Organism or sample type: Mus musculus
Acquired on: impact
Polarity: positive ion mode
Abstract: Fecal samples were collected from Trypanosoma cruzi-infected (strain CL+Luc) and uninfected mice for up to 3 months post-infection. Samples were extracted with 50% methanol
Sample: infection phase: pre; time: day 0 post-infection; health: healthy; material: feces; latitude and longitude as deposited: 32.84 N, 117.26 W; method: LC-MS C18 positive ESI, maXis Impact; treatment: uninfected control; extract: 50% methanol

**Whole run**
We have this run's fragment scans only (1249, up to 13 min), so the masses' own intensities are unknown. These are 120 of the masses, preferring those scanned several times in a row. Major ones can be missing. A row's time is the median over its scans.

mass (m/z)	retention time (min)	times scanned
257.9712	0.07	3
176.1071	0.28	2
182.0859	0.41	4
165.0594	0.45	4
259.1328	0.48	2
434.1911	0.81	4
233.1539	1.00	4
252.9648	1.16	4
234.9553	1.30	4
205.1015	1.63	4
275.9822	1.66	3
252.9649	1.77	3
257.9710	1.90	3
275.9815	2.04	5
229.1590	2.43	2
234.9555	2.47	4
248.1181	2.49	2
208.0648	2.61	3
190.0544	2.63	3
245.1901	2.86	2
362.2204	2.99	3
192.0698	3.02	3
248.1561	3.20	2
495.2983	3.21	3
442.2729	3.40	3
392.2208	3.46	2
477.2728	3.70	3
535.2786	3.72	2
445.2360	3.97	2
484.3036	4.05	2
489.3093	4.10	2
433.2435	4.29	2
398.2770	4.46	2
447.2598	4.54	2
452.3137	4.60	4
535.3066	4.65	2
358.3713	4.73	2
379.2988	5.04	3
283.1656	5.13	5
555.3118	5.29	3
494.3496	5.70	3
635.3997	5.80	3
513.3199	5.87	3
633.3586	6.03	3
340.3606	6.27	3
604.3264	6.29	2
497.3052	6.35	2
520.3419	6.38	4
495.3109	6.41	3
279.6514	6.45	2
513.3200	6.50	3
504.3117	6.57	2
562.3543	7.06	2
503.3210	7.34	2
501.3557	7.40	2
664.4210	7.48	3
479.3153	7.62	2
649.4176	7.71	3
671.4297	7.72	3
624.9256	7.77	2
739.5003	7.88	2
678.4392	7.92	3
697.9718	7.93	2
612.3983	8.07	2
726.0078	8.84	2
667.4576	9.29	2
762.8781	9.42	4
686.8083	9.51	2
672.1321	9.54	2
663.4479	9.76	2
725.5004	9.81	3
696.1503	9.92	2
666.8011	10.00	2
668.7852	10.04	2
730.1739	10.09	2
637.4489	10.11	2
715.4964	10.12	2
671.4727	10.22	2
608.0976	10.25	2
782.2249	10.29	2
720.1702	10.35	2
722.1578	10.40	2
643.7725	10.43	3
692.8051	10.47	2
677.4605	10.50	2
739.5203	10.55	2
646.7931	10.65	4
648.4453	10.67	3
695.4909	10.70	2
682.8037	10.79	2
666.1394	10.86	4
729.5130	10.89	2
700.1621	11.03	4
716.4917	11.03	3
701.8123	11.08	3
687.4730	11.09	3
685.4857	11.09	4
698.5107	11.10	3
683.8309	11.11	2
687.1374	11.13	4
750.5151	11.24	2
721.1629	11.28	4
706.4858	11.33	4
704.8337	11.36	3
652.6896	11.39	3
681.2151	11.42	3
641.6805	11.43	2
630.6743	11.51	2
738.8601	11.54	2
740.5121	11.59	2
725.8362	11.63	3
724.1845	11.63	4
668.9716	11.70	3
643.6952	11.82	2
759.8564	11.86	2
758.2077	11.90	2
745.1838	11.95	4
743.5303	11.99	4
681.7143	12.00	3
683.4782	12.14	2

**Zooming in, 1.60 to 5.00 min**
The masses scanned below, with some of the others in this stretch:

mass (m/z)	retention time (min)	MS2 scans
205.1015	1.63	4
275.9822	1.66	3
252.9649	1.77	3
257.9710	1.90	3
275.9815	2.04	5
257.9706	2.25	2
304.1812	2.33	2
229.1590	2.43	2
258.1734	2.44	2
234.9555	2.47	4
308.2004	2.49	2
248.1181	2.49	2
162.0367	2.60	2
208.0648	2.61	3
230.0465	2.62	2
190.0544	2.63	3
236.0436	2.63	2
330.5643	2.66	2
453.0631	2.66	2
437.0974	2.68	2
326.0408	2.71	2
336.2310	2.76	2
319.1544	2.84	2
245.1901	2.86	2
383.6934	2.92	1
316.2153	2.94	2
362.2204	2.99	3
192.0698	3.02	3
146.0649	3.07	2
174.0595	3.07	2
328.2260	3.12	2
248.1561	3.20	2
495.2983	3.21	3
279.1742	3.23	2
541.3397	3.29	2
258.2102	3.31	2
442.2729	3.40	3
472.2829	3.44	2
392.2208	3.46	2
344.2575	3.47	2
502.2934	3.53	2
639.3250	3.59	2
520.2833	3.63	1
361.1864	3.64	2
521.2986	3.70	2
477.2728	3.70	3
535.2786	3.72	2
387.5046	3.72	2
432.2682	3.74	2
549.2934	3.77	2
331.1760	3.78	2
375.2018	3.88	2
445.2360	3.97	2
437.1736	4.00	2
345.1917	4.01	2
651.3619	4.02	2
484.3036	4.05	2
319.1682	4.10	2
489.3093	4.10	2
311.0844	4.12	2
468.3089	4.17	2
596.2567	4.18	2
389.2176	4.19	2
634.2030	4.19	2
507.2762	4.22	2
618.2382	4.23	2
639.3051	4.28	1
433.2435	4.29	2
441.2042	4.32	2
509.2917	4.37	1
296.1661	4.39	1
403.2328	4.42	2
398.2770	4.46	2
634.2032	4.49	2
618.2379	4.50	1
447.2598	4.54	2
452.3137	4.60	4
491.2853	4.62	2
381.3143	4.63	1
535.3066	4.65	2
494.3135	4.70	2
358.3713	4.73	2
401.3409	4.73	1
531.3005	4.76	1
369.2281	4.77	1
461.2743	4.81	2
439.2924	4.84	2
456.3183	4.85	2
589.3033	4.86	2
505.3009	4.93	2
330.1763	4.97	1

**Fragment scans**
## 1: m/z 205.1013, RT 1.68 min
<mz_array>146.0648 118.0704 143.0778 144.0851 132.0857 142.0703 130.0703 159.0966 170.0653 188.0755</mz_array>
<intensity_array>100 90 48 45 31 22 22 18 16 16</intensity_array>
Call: Best formula C8H16N2O2S as [M+H]+; not identified further.
Assigned peaks: 188.0755 C8H14NO2S+ (loss of NH3); 170.0653 C8H12NOS+ (loss of H2O + NH3); 159.0966 C7H15N2S+ (loss of CH2O2); 146.0648 C6H12NOS+ (loss of C2H5NO); 144.0851 C7H14NS+ (loss of CH3NO2); 142.0703 C7H12NS+ (loss of CH5NO2); 132.0857 C6H14NS+ (loss of C2H3NO2); 130.0703 C6H12NS+ (loss of C2H5NO2); 118.0704 C5H12NS+ (loss of C3H5NO2)

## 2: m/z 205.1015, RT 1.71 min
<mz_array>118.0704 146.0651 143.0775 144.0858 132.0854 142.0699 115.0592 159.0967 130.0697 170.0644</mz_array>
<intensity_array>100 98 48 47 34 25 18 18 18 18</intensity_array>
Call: Formula only (level 4): C8H16N2O2S, [M+H]+.
Assigned peaks: 170.0644 C8H12NOS+ (loss of H2O + NH3); 159.0967 C7H15N2S+ (loss of CH2O2); 146.0651 C6H12NOS+ (loss of C2H5NO); 144.0858 C7H14NS+ (loss of CH3NO2); 142.0699 C7H12NS+ (loss of CH5NO2); 132.0854 C6H14NS+ (loss of C2H3NO2); 130.0697 C6H12NS+ (loss of C2H5NO2); 118.0704 C5H12NS+ (loss of C3H5NO2); 115.0592 C6H11S+ (loss of C2H6N2O2)

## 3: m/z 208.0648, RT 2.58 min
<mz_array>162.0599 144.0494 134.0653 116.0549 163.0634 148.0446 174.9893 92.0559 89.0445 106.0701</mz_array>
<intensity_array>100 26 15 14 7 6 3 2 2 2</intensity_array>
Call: C7H14NO4S+; most likely C7H13NO4S as [M+H]+. No structure assigned.
Assigned peaks: 162.0599 C6H12NO2S+ (loss of CH2O2); 148.0446 C5H10NO2S+ (loss of C2H4O2); 144.0494 C6H10NOS+ (loss of CH2O2 + H2O); 134.0653 C5H12NOS+ (loss of C2H2O3); 116.0549 C5H10NS+ (loss of C2H4O4)

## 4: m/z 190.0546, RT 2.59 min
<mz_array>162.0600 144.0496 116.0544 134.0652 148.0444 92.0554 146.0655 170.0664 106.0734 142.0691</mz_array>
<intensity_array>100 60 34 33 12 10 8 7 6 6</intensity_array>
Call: Appears at about the same time as scan 3, and the two masses fit one molecule, C7H13NO4S, as [M+H]+ there and [M+H-H2O]+ here. So this ion is probably C7H12NO3S+.
Possible structures for C7H11NO3S [M+H]+ (probability): CC(NC1CCSC1=O)C(=O)O, p=0.13; other, p=0.87
Assigned peaks: 162.0600 C6H12NO2S+ (loss of CO); 148.0444 C5H10NO2S+ (loss of C2H2O); 146.0655 C6H12NOS+ (loss of CO2); 144.0496 C6H10NOS+ (loss of CH2O2); 134.0652 C5H12NOS+ (loss of C2O2); 116.0544 C5H10NS+ (loss of C2H2O3)

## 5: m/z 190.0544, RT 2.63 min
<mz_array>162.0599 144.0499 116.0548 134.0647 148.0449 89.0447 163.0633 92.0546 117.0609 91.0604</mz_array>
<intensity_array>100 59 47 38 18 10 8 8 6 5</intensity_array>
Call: Elutes with scan 3, and together they fit one molecule, C7H13NO4S, as [M+H]+ there and [M+H-H2O]+ here. The ion is then C7H12NO3S+.
Possible structures for C7H11NO3S [M+H]+ (probability): CC(NC1CCSC1=O)C(=O)O, p=0.13; other, p=0.87
Assigned peaks: 162.0599 C6H12NO2S+ (loss of CO); 148.0449 C5H10NO2S+ (loss of C2H2O); 144.0499 C6H10NOS+ (loss of CH2O2); 134.0647 C5H12NOS+ (loss of C2O2); 116.0548 C5H10NS+ (loss of C2H2O3); 92.0546 C3H10NS+ (loss of C4H2O3)

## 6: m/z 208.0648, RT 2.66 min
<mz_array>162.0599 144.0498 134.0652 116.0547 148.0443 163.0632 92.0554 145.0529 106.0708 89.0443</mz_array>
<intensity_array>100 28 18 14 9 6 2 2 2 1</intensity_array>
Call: C7H14NO4S+; most likely C7H13NO4S as [M+H]+. No structure assigned. Likely class: Carboxylic acids and derivatives.
Assigned peaks: 162.0599 C6H12NO2S+ (loss of CH2O2); 148.0443 C5H10NO2S+ (loss of C2H4O2); 144.0498 C6H10NOS+ (loss of CH2O2 + H2O); 134.0652 C5H12NOS+ (loss of C2H2O3); 116.0547 C5H10NS+ (loss of C2H4O4)

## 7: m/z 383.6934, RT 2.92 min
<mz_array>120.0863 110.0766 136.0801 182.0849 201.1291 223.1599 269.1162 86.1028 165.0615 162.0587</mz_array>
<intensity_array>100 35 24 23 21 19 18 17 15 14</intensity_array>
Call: Not annotated.

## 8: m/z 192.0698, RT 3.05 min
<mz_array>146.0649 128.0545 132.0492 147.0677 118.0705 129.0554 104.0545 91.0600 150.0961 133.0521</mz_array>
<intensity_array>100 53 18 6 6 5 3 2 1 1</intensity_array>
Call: [M+H]+ of C7H13NO3S; best candidate, uncertain: N-acetyl-dl-methionine, CSCCC(NC(C)=O)C(=O)O. Likely class: Carboxylic acids and derivatives.
Possible structures for C7H13NO3S [M+H]+ (probability): N-acetyl-dl-methionine, CSCCC(NC(C)=O)C(=O)O, p=0.52; CC(=O)CNC(CCS)C(=O)O, p=0.05; other, p=0.43
Assigned peaks: 146.0649 C6H12NOS+ (loss of CH2O2); 132.0492 C5H10NOS+ (loss of C2H4O2); 128.0545 C6H10NS+ (loss of CH2O2 + H2O); 118.0705 C5H12NS+ (loss of C2H2O3)

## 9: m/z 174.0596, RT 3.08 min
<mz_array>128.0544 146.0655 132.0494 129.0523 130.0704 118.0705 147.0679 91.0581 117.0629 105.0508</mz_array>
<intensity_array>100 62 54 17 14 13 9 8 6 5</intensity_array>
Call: Appears at about the same time as scan 8, and together they fit one molecule, C7H13NO3S, as [M+H]+ there and [M+H-H2O]+ here. The ion is then C7H12NO2S+.
Assigned peaks: 146.0655 C6H12NOS+ (loss of CO); 132.0494 C5H10NOS+ (loss of C2H2O); 130.0704 C6H12NS+ (loss of CO2); 128.0544 C6H10NS+ (loss of CH2O2); 118.0705 C5H12NS+ (loss of C2O2); 91.0581 C4H11S+ (loss of C3HNO2)

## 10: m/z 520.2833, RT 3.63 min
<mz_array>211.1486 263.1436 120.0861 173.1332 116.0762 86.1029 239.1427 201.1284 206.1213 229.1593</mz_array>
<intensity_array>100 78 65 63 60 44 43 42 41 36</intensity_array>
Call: No confident match or formula.

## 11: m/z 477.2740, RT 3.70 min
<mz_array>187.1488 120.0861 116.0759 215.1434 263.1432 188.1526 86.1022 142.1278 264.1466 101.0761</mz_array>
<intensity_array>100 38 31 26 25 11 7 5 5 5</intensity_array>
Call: C24H37N4O6+; most likely C24H36N4O6 as [M+H]+. No structure assigned.
Possible structures for C24H36N4O6 [M+H]+ (probability): CCC(C)C(NC(=O)C(N)C(C)O)C(=O)NC(Cc1ccccc1)C(=O)N1CCCC1C(=O)O (in silico), p=0.13; CC(C)CC(NC(=O)C(N)C(C)O)C(=O)NC(Cc1ccccc1)C(=O)N1CCCC1C(=O)O (in silico), p=0.08; other, p=0.79
Assigned peaks: 215.1434 C15H19O+; 187.1488 C14H19+

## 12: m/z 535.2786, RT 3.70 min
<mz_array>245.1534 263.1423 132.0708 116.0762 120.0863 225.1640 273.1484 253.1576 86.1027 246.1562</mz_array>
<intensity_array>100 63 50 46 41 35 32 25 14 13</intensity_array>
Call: C26H39N4O8+; most likely C26H38N4O8 as [M+H]+. No structure assigned. Likely class: Polypeptides.
Assigned peaks: 253.1576 C13H21N2O3+; 225.1640 C17H21+

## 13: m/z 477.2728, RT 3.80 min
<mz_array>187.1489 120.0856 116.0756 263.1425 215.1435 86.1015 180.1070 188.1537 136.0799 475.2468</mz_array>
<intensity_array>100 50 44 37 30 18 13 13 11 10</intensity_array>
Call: C24H37N4O6+; most likely C24H36N4O6 as [M+H]+. No structure assigned. Likely class: Polypeptides.
Possible structures for C24H36N4O6 [M+H]+ (probability): CCC(C)C(NC(=O)C(N)C(C)O)C(=O)NC(Cc1ccccc1)C(=O)N1CCCC1C(=O)O (in silico), p=0.13; CC(C)CC(NC(=O)C(N)C(C)O)C(=O)NC(Cc1ccccc1)C(=O)N1CCCC1C(=O)O (in silico), p=0.08; other, p=0.79
Assigned peaks: 263.1425 C14H19N2O3+; 215.1435 C15H19O+; 187.1489 C14H19+

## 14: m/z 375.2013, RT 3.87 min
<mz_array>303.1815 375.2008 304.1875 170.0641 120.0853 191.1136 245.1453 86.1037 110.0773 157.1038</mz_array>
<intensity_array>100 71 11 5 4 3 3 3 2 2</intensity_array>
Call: C16H32NaO8+; most likely C16H32O8 as [M+Na]+. No structure assigned. Likely class: Carboxylic acids and derivatives.
Possible structures for C16H32O8 [M+Na]+ (probability): CCCOCCOCCOCCOCCOCCOCCC(=O)O, p=0.10; CC(C)OCCOCCOCCOCCOCCOCCC(=O)O, p=0.08; other, p=0.82

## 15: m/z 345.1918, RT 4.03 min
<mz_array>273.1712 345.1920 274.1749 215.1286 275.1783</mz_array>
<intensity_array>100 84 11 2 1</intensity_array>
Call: C15H30NaO7+; most likely C15H30O7 as [M+Na]+. No structure assigned.
Possible structures for C15H30O7 [M+Na]+ (probability): CC(O)COC(C)COC(C)COC(C)COCCC(=O)O, p=0.22; CC(O)COC(C)COC(C)COC(C)COC(C)C(=O)O (in silico), p=0.12; CCCCOCCOCCOCCOCCOCCC(=O)O, p=0.07; other, p=0.59

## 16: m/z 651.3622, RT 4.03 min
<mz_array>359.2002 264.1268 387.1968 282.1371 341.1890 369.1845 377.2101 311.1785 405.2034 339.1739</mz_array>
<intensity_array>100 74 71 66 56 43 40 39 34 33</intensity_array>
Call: C32H51N4O10+; most likely C32H50N4O10 as [M+H]+. No structure assigned. Likely class: Carboxylic acids and derivatives.
Possible structures for C32H50N4O10 [M+H]+ (probability): CC(C)CC(NC(=O)C(Cc1ccccc1)NCC(=O)C(O)C(O)C(O)CO)C(=O)NC(CC(C)C)C(=O)N1CCCC1C(=O)O (in silico), p=0.18; other, p=0.82
Assigned peaks: 377.2101 C20H29N2O5+; 369.1845 C21H25N2O4+; 359.2002 C20H27N2O4+; 282.1371 C14H20NO5+

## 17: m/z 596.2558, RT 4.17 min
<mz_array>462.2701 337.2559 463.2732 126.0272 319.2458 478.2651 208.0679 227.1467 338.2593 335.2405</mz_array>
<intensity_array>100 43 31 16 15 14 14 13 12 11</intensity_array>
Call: Tentatively 3-Sulfocholyltaurine, CC(CCC(=O)NCCS(=O)(=O)O)C1CCC2C3C(O)CC4CC(OS(=O)(=O)O)CCC4(C)C3CC(O)C12C or a related isomer (C26H45NO10S2, [M+H]+).
Possible structures for C26H45NO10S2 [M+H]+ (probability): 3-Sulfocholyltaurine, CC(CCC(=O)NCCS(=O)(=O)O)C1CCC2C3C(O)CC4CC(OS(=O)(=O)O)CCC4(C)C3CC(O)C12C, p=0.40; CC(CCC(=O)NCCS(=O)(=O)O)C1CCC2C3C(OS(=O)(=O)O)CC4CC(O)CCC4(C)C3CC(O)C12C, p=0.13; CC(CCC(=O)NCCS(=O)(=O)O)C1CCC2C3C(OS(=O)(=O)O)C(O)C4CC(O)CCC4(C)C3CCC12C, p=0.06; other, p=0.41
Assigned peaks: 227.1467 C13H23OS+

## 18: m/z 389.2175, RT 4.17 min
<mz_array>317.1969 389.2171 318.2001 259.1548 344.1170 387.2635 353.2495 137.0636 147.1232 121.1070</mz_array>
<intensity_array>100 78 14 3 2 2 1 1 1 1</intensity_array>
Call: C17H34NaO8+; most likely C17H34O8 as [M+Na]+. No structure assigned. This scan alone may not settle the call.
Possible structures for C17H34O8 [M+Na]+ (probability): CCCCOCCOCCOCCOCCOCCOCCC(=O)O, p=0.23; other, p=0.77

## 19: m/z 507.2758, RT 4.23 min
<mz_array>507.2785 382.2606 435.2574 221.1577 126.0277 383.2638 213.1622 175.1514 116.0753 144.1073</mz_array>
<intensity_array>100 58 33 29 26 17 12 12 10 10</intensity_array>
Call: No annotation.

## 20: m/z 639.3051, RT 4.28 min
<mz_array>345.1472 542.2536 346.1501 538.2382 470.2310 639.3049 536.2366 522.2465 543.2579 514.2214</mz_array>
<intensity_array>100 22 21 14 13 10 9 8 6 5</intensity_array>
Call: Tentative composition C33H43N4O9+. This scan alone may not settle the call.
Assigned peaks: 639.3049 C33H43N4O9+ (precursor); 542.2536 C28H36N3O8+ (loss of C5H7NO); 538.2382 C32H32N3O5+; 470.2310 C25H32N3O6+ (loss of C8H11NO3); 345.1472 C18H21N2O5+

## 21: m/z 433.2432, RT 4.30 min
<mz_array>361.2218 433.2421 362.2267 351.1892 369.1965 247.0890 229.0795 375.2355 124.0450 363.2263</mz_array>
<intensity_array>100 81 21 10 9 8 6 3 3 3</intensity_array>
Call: Tentative composition C19H38NaO9+. This scan alone may not settle the call.
Possible structures for C19H38O9 [M+Na]+ (probability): CCCCOCCOCCOCCOCCOCCOCCOCCC(=O)O, p=0.16; other, p=0.84

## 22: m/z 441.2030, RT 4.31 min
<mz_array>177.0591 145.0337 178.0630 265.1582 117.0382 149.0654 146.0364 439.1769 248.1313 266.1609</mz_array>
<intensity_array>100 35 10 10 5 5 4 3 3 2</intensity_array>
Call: C24H28N2O6, seen as [M+H]+. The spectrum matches Diferuloyl putrescine, COc1cc(C=CC(=O)NCCCCNC(=O)C=Cc2ccc(O)c(OC)c2)ccc1O (MSI level 2).
Assigned peaks: 248.1313 C14H18NO3+ (loss of C10H11NO3)

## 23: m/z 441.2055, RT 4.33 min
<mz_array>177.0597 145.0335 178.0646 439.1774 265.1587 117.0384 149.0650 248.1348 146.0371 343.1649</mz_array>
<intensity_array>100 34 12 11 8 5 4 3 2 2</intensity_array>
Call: [M+H]+ of C24H28N2O6, probably Diferuloyl putrescine, COc1cc(C=CC(=O)NCCCCNC(=O)C=Cc2ccc(O)c(OC)c2)ccc1O. Likely class: Cinnamic acids and derivatives. This scan alone may not settle the call.
Possible structures for C24H28N2O6 [M+H]+ (probability): Diferuloyl putrescine, COc1cc(C=CC(=O)NCCCCNC(=O)C=Cc2ccc(O)c(OC)c2)ccc1O, p=0.77; other, p=0.23

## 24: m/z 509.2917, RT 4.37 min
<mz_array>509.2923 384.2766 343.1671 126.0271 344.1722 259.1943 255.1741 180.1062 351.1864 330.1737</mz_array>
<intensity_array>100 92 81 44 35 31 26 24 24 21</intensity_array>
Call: C23H45N2O8S+; most likely C23H44N2O8S as [M+H]+. No structure assigned.
Possible structures for C23H44N2O8S [M+H]+ (probability): C[N+](C)(C)CC(CC(=O)[O-])OC(=O)CCCCCCCCCCCCC(=O)NCCS(=O)(=O)O (in silico), p=0.23; other, p=0.77
Assigned peaks: 509.2923 C23H45N2O8S+ (precursor); 384.2766 C21H38NO5+ (loss of C2H7NO3S); 351.1864 C16H31O6S+ (loss of C7H14N2O2); 330.1737 C16H28NO4S+ (loss of C7H17NO4); 180.1062 C7H18NO2S+

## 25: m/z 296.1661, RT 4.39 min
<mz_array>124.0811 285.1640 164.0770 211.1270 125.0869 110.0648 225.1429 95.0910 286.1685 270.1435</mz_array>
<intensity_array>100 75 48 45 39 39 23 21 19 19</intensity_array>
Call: No annotation.

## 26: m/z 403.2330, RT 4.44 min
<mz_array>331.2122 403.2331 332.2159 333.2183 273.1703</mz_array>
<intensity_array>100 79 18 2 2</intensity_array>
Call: C18H36NaO8+; most likely C18H36O8 as [M+Na]+. No structure assigned.

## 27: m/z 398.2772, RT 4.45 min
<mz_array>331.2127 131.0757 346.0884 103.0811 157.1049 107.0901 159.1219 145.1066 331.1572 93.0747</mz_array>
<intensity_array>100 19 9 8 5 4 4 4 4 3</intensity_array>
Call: Appears at about the same time as scan 26, and together they fit one molecule, C18H36O8, as [M+Na]+ there and [M+NH4]+ here. That would make the ion C18H40NO8+.
Assigned peaks: 331.2127 C17H31O6+

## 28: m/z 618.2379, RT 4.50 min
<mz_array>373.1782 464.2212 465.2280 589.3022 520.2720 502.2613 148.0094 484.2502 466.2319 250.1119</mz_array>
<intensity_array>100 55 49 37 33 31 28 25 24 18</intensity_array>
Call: Tentative composition C26H45NNaO10S2+. This scan alone may not settle the call.
Assigned peaks: 520.2720 C26H43NNaO6S+ (loss of H2O4S); 465.2280 C23H38NaO6S+ (loss of C3H7NO4S); 250.1119 C10H20NO4S+

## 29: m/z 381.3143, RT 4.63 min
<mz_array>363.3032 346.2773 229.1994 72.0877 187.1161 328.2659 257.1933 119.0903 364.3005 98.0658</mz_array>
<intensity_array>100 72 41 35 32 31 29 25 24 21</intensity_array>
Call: Tentative composition C22H41N2O3+. This scan alone may not settle the call. Much of the strong signal is not assigned to this ion.

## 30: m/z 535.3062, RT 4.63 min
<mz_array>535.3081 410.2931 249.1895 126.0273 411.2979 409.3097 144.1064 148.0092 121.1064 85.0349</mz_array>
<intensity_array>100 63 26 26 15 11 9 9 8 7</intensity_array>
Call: Tentative composition C25H47N2O8S+.
Possible structures for C25H46N2O8S [M+H]+ (probability): C[N+](C)(C)CC(CC(=O)[O-])OC(=O)CCCCCCCC=CCCCCCC(=O)NCCS(=O)(=O)O (in silico), p=0.22; other, p=0.78
Assigned peaks: 535.3081 C25H47N2O8S+ (precursor); 249.1895 C13H29O2S+

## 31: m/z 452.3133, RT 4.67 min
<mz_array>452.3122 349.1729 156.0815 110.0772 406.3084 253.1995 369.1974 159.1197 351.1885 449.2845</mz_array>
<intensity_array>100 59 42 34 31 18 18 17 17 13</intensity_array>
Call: Tentative composition C24H42N3O5+. This scan alone may not settle the call.

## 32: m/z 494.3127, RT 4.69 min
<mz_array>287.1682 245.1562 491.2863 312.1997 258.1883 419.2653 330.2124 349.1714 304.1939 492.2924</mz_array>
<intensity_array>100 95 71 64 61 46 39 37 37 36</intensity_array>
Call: Tentative composition C27H44NO7+. This spectrum alone may not be enough to confirm it.

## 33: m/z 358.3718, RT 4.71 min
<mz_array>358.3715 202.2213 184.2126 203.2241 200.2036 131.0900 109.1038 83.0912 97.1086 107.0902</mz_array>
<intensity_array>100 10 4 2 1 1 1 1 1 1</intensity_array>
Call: Tentative composition C22H48NO2+. This scan alone may not settle the call.

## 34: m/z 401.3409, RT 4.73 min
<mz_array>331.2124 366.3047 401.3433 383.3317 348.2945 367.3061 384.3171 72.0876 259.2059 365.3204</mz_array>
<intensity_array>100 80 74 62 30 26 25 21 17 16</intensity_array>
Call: C22H45N2O4+; most likely C22H44N2O4 as [M+H]+. No structure assigned.

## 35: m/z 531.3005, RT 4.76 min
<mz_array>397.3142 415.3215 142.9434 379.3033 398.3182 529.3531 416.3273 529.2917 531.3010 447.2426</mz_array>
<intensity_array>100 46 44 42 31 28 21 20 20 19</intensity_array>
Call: Tentative composition C27H47O8S+.

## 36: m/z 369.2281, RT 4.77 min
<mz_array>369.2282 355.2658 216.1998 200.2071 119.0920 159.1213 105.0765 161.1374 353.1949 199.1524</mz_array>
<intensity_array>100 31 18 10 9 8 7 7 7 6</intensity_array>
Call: Tentative composition C18H34NaO6+. Another ion of the same compound would help confirm this.

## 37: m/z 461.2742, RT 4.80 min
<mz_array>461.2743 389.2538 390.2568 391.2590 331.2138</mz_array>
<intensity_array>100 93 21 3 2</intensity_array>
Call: C21H42NaO9+; most likely C21H42O9 as [M+Na]+. No structure assigned.
Possible structures for C21H42O9 [M+Na]+ (probability): CC(O)COC(C)COC(C)COC(C)COC(C)COC(C)COCCC(=O)O, p=0.24; CC(O)COC(C)COC(C)COC(C)COC(C)COC(C)COC(C)C(=O)O (in silico), p=0.11; other, p=0.65

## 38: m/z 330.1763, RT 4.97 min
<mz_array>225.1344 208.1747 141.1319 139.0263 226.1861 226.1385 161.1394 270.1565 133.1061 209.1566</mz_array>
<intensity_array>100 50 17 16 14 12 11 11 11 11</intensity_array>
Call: Losses from the precursor: C2H4O2 to 270.1565. By mass alone: 161.1394 C6H17N4O+.

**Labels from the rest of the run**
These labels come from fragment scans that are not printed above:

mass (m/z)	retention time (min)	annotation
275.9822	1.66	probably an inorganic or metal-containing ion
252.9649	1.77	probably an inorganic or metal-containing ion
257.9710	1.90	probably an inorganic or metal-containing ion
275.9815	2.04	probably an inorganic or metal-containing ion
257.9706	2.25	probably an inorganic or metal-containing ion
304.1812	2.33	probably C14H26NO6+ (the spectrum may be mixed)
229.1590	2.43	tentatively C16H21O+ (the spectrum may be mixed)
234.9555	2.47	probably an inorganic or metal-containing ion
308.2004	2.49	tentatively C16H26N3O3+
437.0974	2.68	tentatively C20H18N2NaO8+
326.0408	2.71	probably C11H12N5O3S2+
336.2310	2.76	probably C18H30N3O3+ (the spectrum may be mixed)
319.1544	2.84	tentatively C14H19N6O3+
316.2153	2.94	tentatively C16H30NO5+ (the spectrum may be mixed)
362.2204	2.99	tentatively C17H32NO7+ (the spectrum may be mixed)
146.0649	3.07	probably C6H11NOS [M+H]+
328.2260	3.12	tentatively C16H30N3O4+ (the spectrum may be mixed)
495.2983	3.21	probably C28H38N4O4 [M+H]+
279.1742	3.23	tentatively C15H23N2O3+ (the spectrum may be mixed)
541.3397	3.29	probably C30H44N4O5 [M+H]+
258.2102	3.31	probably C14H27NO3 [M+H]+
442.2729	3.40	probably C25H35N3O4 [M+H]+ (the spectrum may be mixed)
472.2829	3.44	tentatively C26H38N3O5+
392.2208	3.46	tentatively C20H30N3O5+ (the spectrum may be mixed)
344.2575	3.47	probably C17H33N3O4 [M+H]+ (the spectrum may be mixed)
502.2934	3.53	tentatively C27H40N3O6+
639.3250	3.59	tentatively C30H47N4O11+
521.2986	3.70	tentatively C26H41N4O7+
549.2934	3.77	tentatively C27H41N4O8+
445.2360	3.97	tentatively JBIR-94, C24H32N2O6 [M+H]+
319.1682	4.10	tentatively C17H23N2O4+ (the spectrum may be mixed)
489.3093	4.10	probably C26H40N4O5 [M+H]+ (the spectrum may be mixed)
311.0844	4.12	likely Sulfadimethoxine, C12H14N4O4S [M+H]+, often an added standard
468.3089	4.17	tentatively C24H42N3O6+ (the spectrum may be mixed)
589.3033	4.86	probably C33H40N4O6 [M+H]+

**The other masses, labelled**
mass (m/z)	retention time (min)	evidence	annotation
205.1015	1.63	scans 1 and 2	probably C8H16N2O2S [M+H]+
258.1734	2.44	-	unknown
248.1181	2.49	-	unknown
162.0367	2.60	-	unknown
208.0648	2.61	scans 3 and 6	probably C7H13NO4S [M+H]+
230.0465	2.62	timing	probably [M+Na]+ of the molecule that gives 208.0648 (C7H13NO4S)
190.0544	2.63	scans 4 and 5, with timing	probably [M+H-H2O]+ of the molecule that gives 208.0648 (C7H13NO4S)
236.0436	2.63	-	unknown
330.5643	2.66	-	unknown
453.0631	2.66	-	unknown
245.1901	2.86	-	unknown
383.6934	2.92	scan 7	unknown
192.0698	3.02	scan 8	tentatively N-acetyl-dl-methionine, C7H13NO3S [M+H]+
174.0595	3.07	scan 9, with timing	probably [M+H-H2O]+ of the molecule that gives 192.0698 (tentatively N-acetyl-dl-methionine)
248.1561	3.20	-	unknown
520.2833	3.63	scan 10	unknown
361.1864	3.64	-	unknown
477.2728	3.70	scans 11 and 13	probably C24H36N4O6 [M+H]+
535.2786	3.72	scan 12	probably C26H38N4O8 [M+H]+
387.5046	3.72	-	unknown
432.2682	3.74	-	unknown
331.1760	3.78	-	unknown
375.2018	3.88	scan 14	probably C16H32O8 [M+Na]+
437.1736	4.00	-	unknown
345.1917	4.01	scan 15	probably C15H30O7 [M+Na]+, in a PEG-type series, so probably a contaminant
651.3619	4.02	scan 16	probably C32H50N4O10 [M+H]+
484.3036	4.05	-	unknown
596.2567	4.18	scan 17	tentatively 3-Sulfocholyltaurine or an isomer, C26H45NO10S2 [M+H]+
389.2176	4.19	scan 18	probably C17H34O8 [M+Na]+, in a PEG-type series, so probably a contaminant
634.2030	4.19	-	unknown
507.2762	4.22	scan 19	unknown
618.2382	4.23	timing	probably [M+Na]+ of the molecule that gives 596.2567 (tentatively 3-Sulfocholyltaurine or an isomer)
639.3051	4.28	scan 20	tentatively C33H43N4O9+
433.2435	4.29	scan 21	tentatively C19H38NaO9+, in a PEG-type series, so probably a contaminant
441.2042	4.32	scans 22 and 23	putatively Diferuloyl putrescine, C24H28N2O6 [M+H]+
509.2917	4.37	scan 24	probably C23H44N2O8S [M+H]+
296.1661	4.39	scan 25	unknown
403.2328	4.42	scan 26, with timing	probably [M+Na]+ of the molecule that gives 398.2770 (C18H36O8)
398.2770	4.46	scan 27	probably C18H36O8 [M+NH4]+
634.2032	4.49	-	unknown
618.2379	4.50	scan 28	tentatively C26H45NNaO10S2+
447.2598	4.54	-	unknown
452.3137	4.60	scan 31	tentatively C24H42N3O5+
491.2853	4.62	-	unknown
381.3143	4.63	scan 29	tentatively C22H41N2O3+ (the spectrum may be mixed)
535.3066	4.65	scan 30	tentatively C25H47N2O8S+
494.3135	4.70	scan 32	tentatively C27H44NO7+
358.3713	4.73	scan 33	tentatively C22H48NO2+
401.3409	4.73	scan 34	probably C22H44N2O4 [M+H]+
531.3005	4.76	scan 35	tentatively C27H47O8S+
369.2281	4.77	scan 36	tentatively C18H34NaO6+
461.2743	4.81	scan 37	probably C21H42O9 [M+Na]+
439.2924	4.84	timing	probably [M+H]+ of the molecule that gives 461.2743 (C21H42O9)
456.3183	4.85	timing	probably [M+NH4]+ of the molecule that gives 461.2743 (C21H42O9)
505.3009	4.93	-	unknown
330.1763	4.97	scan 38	unknown

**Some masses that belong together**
- At 2.61 min, 3 masses probably come from one molecule, C7H13NO4S: 208.0648 [M+H]+, 230.0465 [M+Na]+ and 190.0544 [M+H-H2O]+.
- At 3.02 min, 2 masses probably come from one molecule, tentatively N-acetyl-dl-methionine (C7H13NO3S): 192.0698 [M+H]+ and 174.0595 [M+H-H2O]+.
- At 4.18 min, 2 masses probably come from one molecule, tentatively 3-Sulfocholyltaurine or an isomer (C26H45NO10S2): 596.2567 [M+H]+ and 618.2382 [M+Na]+.
- At 4.46 min, 2 masses probably come from one molecule, C18H36O8: 398.2770 [M+NH4]+ and 403.2328 [M+Na]+.
- At 4.81 min, 3 masses probably come from one molecule, C21H42O9: 461.2743 [M+Na]+, 439.2924 [M+H]+ and 456.3183 [M+NH4]+.